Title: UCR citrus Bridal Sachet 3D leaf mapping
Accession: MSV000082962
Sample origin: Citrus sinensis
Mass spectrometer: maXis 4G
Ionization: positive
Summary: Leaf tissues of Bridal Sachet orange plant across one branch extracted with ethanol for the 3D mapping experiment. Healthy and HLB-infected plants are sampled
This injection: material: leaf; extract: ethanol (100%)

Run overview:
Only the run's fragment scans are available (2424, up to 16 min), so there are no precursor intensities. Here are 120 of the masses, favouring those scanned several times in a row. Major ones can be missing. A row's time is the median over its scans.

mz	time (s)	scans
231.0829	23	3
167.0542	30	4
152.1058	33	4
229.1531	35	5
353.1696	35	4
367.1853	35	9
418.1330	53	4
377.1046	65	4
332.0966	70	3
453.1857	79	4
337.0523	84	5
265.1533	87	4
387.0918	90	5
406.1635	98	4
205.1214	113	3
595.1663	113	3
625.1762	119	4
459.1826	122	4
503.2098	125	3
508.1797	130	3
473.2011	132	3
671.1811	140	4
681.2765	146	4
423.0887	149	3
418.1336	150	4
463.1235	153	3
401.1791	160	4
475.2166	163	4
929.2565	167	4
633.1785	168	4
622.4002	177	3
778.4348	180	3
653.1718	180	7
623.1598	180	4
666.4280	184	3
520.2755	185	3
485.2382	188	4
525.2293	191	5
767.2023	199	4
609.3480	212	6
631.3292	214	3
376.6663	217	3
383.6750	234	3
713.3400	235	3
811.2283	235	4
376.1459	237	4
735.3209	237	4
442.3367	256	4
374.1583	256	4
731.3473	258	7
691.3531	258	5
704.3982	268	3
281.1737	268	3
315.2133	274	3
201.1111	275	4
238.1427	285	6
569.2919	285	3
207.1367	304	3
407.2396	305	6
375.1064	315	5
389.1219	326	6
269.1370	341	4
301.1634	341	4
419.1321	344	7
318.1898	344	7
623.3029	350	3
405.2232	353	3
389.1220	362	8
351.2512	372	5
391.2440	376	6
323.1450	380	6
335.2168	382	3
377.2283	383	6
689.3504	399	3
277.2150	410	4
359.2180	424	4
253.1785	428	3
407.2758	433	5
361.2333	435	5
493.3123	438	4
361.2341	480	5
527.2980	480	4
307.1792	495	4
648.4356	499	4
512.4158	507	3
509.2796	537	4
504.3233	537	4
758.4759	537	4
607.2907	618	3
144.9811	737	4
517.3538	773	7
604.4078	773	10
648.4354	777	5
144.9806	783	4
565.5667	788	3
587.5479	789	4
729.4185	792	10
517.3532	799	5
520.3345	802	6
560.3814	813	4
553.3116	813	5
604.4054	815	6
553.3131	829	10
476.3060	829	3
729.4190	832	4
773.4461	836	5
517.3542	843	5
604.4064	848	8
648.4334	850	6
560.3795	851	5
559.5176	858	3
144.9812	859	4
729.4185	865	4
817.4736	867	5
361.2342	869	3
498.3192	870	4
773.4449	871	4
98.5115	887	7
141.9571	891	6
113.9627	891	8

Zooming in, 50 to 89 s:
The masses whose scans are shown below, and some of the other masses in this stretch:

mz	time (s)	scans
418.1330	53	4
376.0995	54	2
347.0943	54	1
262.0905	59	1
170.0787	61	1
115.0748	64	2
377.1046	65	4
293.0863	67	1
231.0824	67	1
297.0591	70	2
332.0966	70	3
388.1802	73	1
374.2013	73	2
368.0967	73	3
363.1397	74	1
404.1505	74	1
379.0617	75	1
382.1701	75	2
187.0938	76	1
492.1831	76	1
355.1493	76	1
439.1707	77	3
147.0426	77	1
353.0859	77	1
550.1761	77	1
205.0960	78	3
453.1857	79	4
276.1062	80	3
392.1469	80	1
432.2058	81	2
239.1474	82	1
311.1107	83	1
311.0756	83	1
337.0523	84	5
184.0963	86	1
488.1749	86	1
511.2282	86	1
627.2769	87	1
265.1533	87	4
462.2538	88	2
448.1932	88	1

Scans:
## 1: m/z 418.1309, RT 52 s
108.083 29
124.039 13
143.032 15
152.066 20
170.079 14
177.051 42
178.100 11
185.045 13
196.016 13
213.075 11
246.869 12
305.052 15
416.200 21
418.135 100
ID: No confident match or formula.

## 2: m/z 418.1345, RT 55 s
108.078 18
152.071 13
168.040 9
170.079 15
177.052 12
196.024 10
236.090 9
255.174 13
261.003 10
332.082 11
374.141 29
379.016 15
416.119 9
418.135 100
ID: Precursor loses CO2 to 374.141.

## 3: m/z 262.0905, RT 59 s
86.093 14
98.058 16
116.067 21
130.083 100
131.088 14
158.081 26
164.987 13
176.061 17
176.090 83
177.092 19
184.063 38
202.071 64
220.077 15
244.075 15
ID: Precursor loses C3H2O3 to 176.090.

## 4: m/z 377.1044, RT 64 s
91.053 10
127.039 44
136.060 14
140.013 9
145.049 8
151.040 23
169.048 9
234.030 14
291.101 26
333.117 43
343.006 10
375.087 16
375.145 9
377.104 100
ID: Precursor loses C3H2O3 to 291.101.

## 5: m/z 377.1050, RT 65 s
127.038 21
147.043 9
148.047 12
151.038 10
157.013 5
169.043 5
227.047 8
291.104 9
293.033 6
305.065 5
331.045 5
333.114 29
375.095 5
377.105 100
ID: Precursor loses CO2 to 333.114, C3H2O3 to 291.104.

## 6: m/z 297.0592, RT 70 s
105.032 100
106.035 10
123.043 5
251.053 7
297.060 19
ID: Ion formula probably C13H13O8+.
Structure candidates, most likely first:
  2-benzoyloxypropane-1,2,3-tricarboxylic acid, O=C(O)CC(CC(=O)O)(OC(=O)c1ccccc1)C(=O)O as [M+H]+ (4%)
  2-benzoyloxy-3,4,5-trihydroxyhexanedioic acid, O=C(OC(C(=O)O)C(O)C(O)C(O)C(=O)O)c1ccccc1 as [M+H-H2O]+ (4%)
  2-(2-benzoyloxy-2-oxoethyl)-2-hydroxybutanedioic acid, O=C(O)CC(O)(CC(=O)OC(=O)c1ccccc1)C(=O)O as [M+H]+ (4%)
  other (88%)

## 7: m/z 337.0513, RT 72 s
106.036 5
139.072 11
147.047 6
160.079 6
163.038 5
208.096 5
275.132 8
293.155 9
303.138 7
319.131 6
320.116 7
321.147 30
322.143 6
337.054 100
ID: Ion formula C13H14NaO9+; adduct and structure open. This ion alone may not settle the call.

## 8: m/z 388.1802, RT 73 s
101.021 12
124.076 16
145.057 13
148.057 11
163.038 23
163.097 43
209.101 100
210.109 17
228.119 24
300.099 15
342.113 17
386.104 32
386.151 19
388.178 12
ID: Not annotated.

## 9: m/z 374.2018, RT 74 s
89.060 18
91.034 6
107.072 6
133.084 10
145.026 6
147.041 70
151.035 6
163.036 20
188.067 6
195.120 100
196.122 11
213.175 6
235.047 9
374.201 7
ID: [M+NH4]+ of C14H28O10; a weak lead is OCCOCCOCCOCCOC1OC(CO)C(O)C(O)C1O or something close to it. Class: Organooxygen compounds. A better scan would help confirm this.

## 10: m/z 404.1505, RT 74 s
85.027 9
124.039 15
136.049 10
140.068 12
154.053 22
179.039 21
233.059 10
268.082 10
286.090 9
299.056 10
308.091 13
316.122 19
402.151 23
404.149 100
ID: Ion formula C15H27NNaO10+; adduct and structure open. This ion alone may not settle the call.

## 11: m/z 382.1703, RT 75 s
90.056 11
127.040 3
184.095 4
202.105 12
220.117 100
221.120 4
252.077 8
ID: Precursor loses C6H10O5 to 220.117, C6H12O6 to 202.105. [M+H]+ of C15H27NO10; a weak lead is CC(C)(COC1OC(CO)C(O)C(O)C1O)C(O)C(=O)NCCC(=O)O or something close to it. Class: Fatty Acyls.

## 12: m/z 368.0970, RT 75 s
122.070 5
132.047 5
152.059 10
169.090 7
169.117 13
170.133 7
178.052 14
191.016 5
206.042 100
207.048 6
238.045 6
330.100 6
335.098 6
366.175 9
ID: Precursor loses C6H10O5 to 206.042. Ion formula C16H18NO9+; adduct and structure open. A better scan would help confirm this.

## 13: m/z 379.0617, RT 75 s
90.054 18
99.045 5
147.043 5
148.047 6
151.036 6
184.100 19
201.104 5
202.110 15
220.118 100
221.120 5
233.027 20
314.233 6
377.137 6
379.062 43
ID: Ion formula C15H16NaO10+; adduct and structure open. Much of the strong signal is not assigned to this ion.

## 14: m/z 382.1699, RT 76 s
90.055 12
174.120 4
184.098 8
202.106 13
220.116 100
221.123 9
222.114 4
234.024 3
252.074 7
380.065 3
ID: Precursor loses C6H10O5 to 220.116, C6H12O6 to 202.106. [M+H]+ of C15H27NO10; a weak lead is CC(C)(COC1OC(CO)C(O)C(O)C1O)C(O)C(=O)NCCC(=O)O or something close to it. Class: Fatty Acyls.
Structure candidates for C15H27NO10 [M+H]+, most likely first:
  CC(C)(COC1OC(CO)C(O)C(O)C1O)C(O)C(=O)NCCC(=O)O (22%)
  other (78%)

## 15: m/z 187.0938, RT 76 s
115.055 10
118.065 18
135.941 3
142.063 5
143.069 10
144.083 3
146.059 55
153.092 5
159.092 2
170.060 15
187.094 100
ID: Low-mass fragments fit 118.065 C8H8N+.

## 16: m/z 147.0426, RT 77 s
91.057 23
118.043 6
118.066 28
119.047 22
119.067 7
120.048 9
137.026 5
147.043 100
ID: Precursor loses CO to 119.047. Ion formula C9H7O2+; adduct and structure open. A better scan would help confirm this.

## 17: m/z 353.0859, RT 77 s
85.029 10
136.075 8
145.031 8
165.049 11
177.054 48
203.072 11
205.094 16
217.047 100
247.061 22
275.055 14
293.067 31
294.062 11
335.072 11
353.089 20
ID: Precursor loses C6H8O6 to 177.054. Low-mass fragments fit 85.029 C4H5O2+. Formula candidates: C10H18N4O8P+ 0.24.

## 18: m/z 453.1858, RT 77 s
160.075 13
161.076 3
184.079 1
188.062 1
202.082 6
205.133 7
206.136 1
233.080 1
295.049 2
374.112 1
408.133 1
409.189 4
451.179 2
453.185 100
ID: C21H29N2O9+; most likely C21H28N2O9 as [M+H]+. No structure assigned. A better scan would help confirm this.
Structure candidates for C21H28N2O9 [M+H]+, most likely first:
  CN(C)CCc1c[nH]c2ccc(OC3OC(COC(=O)CC(=O)O)C(O)C(O)C3O)cc12 (in silico) (10%)
  CN(C)CCc1c[nH]c2cccc(OC3OC(COC(=O)CC(=O)O)C(O)C(O)C3O)c12 (in silico) (5%)
  other (85%)

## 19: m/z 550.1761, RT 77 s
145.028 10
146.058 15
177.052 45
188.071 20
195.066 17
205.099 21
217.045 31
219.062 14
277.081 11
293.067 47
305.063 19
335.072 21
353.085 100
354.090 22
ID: Ion formula probably C22H32NO15+.

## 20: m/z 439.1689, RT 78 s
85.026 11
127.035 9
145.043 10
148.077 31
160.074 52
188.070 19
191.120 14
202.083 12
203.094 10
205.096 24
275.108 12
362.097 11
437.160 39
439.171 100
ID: C20H27N2O9+; most likely C20H26N2O9 as [M+H]+. No structure assigned. A better scan would help confirm this.
Structure candidates for C20H26N2O9 [M+H]+, most likely first:
  CNCCc1c[nH]c2ccc(OC3OC(COC(=O)CC(=O)O)C(O)C(O)C3O)cc12 (in silico) (16%)
  other (84%)

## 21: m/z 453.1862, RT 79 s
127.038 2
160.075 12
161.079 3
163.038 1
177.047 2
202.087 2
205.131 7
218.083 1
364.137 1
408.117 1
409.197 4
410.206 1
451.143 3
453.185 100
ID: Precursor loses CO2 to 409.197. C21H29N2O9+; most likely C21H28N2O9 as [M+H]+. No structure assigned. A better scan would help confirm this.
Structure candidates for C21H28N2O9 [M+H]+, most likely first:
  CN(C)CCc1c[nH]c2ccc(OC3OC(COC(=O)CC(=O)O)C(O)C(O)C3O)cc12 (in silico) (10%)
  CN(C)CCc1c[nH]c2cccc(OC3OC(COC(=O)CC(=O)O)C(O)C(O)C3O)c12 (in silico) (5%)
  other (85%)

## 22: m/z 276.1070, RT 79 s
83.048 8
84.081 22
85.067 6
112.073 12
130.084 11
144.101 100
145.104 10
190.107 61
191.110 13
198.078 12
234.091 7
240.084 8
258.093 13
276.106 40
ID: Precursor loses C3H2O3 to 190.107. Ion formula probably C11H18NO7+. A better scan would help confirm this.

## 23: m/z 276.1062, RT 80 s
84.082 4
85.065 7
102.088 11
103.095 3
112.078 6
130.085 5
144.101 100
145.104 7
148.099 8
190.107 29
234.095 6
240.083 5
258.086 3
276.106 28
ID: Ion formula probably C11H18NO7+. A better scan would help confirm this.

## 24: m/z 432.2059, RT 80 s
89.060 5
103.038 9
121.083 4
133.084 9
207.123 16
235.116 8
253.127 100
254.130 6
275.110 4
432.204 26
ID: C16H34NO12+; most likely C16H30O12 as [M+NH4]+. No structure assigned.

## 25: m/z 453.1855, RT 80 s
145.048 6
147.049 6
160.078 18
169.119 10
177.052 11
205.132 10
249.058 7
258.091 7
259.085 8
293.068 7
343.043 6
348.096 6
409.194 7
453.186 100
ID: Precursor loses CO2 to 409.194. C21H29N2O9+; most likely C21H28N2O9 as [M+H]+. No structure assigned. A better scan would help confirm this.
Structure candidates for C21H28N2O9 [M+H]+, most likely first:
  CN(C)CCc1c[nH]c2ccc(OC3OC(COC(=O)CC(=O)O)C(O)C(O)C3O)cc12 (in silico) (10%)
  CN(C)CCc1c[nH]c2cccc(OC3OC(COC(=O)CC(=O)O)C(O)C(O)C3O)c12 (in silico) (5%)
  other (85%)

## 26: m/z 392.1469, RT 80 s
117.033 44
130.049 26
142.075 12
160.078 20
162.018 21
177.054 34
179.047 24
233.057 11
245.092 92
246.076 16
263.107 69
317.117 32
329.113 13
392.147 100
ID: Precursor loses C2H5NO2 to 317.117. Formula candidates: C15H26N3O7S+ 0.08.

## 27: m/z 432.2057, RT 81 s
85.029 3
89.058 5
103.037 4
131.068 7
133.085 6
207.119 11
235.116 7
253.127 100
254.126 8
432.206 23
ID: C16H34NO12+; most likely C16H30O12 as [M+NH4]+. No structure assigned.

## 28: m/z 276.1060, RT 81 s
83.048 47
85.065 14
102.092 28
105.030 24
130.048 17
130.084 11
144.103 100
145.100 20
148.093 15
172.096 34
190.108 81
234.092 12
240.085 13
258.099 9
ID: Precursor loses 2 H2O to 240.085, C6H10O4 to 130.048. C11H18NO7+; most likely C11H17NO7 as [M+H]+. No structure assigned. Class: Carboxylic acids and derivatives.

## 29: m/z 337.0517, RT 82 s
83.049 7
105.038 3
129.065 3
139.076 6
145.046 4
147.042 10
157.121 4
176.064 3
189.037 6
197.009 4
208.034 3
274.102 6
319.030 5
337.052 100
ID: Ion formula C13H14NaO9+; adduct and structure open. This ion alone may not settle the call.

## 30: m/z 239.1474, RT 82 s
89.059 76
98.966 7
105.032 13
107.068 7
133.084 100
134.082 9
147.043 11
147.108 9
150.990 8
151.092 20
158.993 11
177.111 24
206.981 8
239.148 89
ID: [M+H]+ of C10H22O6, probably pentaethylene glycol, OCCOCCOCCOCCOCCO. Class: Organooxygen compounds. A better scan would help confirm this.
Structure candidates for C10H22O6 [M+H]+, most likely first:
  pentaethylene glycol, OCCOCCOCCOCCOCCO (86%)
  other (14%)

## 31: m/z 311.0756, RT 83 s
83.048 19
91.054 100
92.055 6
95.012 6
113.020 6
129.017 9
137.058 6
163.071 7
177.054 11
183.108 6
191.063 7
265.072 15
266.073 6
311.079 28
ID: Ion formula probably C14H15O8+.

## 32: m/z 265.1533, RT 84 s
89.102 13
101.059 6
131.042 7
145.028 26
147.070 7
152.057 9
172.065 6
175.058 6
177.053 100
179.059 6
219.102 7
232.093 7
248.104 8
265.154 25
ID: [M+H]+ of C14H20N2O3; best candidate, uncertain: Feruloylputrescine, COc1cc(C=CC(=O)NCCCCN)ccc1O. Class: Cinnamic acids and derivatives.
Structure candidates for C14H20N2O3 [M+H]+, most likely first:
  Feruloylputrescine, COc1cc(C=CC(=O)NCCCCN)ccc1O (56%)
  COc1ccc(C=CC(=O)NCCCCN)cc1O (22%)
  other (22%)

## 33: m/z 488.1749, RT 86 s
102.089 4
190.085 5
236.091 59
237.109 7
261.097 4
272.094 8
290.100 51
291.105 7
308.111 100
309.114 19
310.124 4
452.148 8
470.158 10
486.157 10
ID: Precursor loses C6H12O6 to 308.111. C21H30NO12+; most likely C21H29NO12 as [M+H]+. No structure assigned.

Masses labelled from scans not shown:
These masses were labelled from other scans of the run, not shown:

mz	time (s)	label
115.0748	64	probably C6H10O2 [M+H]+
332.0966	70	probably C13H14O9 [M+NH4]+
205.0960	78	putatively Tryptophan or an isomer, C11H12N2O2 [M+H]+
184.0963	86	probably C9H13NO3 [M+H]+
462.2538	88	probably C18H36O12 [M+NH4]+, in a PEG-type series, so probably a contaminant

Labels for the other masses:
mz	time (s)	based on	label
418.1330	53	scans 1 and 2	unassigned
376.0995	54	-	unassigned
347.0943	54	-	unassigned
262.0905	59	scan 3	unassigned
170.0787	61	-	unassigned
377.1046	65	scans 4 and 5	unassigned
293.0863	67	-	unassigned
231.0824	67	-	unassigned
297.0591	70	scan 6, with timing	probably [M+H-H2O]+ of the molecule that gives 332.0966 (C13H14O9)
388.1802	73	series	probably an ethoxylated polymer, one of a series with steps of C2H4O
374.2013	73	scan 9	tentatively OCCOCCOCCOCCOC1OC(CO)C(O)C(O)C1O or an isomer, C14H28O10 [M+NH4]+, usually a lab contaminant
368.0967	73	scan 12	probably C16H18NO9+
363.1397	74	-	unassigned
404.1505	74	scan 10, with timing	probably [M+Na]+ of the molecule that gives 382.1701 (C15H27NO10)
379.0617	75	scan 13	probably C15H16NaO10+ (the spectrum may be mixed)
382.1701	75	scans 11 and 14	tentatively CC(C)(COC1OC(CO)C(O)C(O)C1O)C(O)C(=O)NCCC(=O)O or an isomer, C15H27NO10 [M+H]+
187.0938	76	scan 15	unassigned
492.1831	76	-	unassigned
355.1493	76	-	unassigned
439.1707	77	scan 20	probably C20H26N2O9 [M+H]+
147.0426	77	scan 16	probably C9H7O2+
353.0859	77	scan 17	unassigned
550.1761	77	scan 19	tentatively C22H32NO15+
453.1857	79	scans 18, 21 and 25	probably C21H28N2O9 [M+H]+
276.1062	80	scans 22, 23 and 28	probably C11H17NO7 [M+H]+
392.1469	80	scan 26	unassigned
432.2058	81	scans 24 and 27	probably C16H30O12 [M+NH4]+, in a PEG-type series, so probably a contaminant
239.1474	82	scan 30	likely pentaethylene glycol, C10H22O6 [M+H]+, usually a lab contaminant
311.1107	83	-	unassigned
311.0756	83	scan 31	tentatively C14H15O8+
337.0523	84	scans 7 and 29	probably C13H14NaO9+
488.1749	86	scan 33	probably C21H29NO12 [M+H]+
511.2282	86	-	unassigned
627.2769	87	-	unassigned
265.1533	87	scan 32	tentatively Feruloylputrescine, C14H20N2O3 [M+H]+
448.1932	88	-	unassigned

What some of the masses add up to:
- At 70 s, 2 masses probably come from one molecule, C13H14O9: 332.0966 [M+NH4]+ and 297.0591 [M+H-H2O]+.
- At 75 s, 2 masses probably come from one molecule, tentatively CC(C)(COC1OC(CO)C(O)C(O)C1O)C(O)C(=O)NCCC(=O)O or an isomer (C15H27NO10): 382.1701 [M+H]+ and 404.1505 [M+Na]+.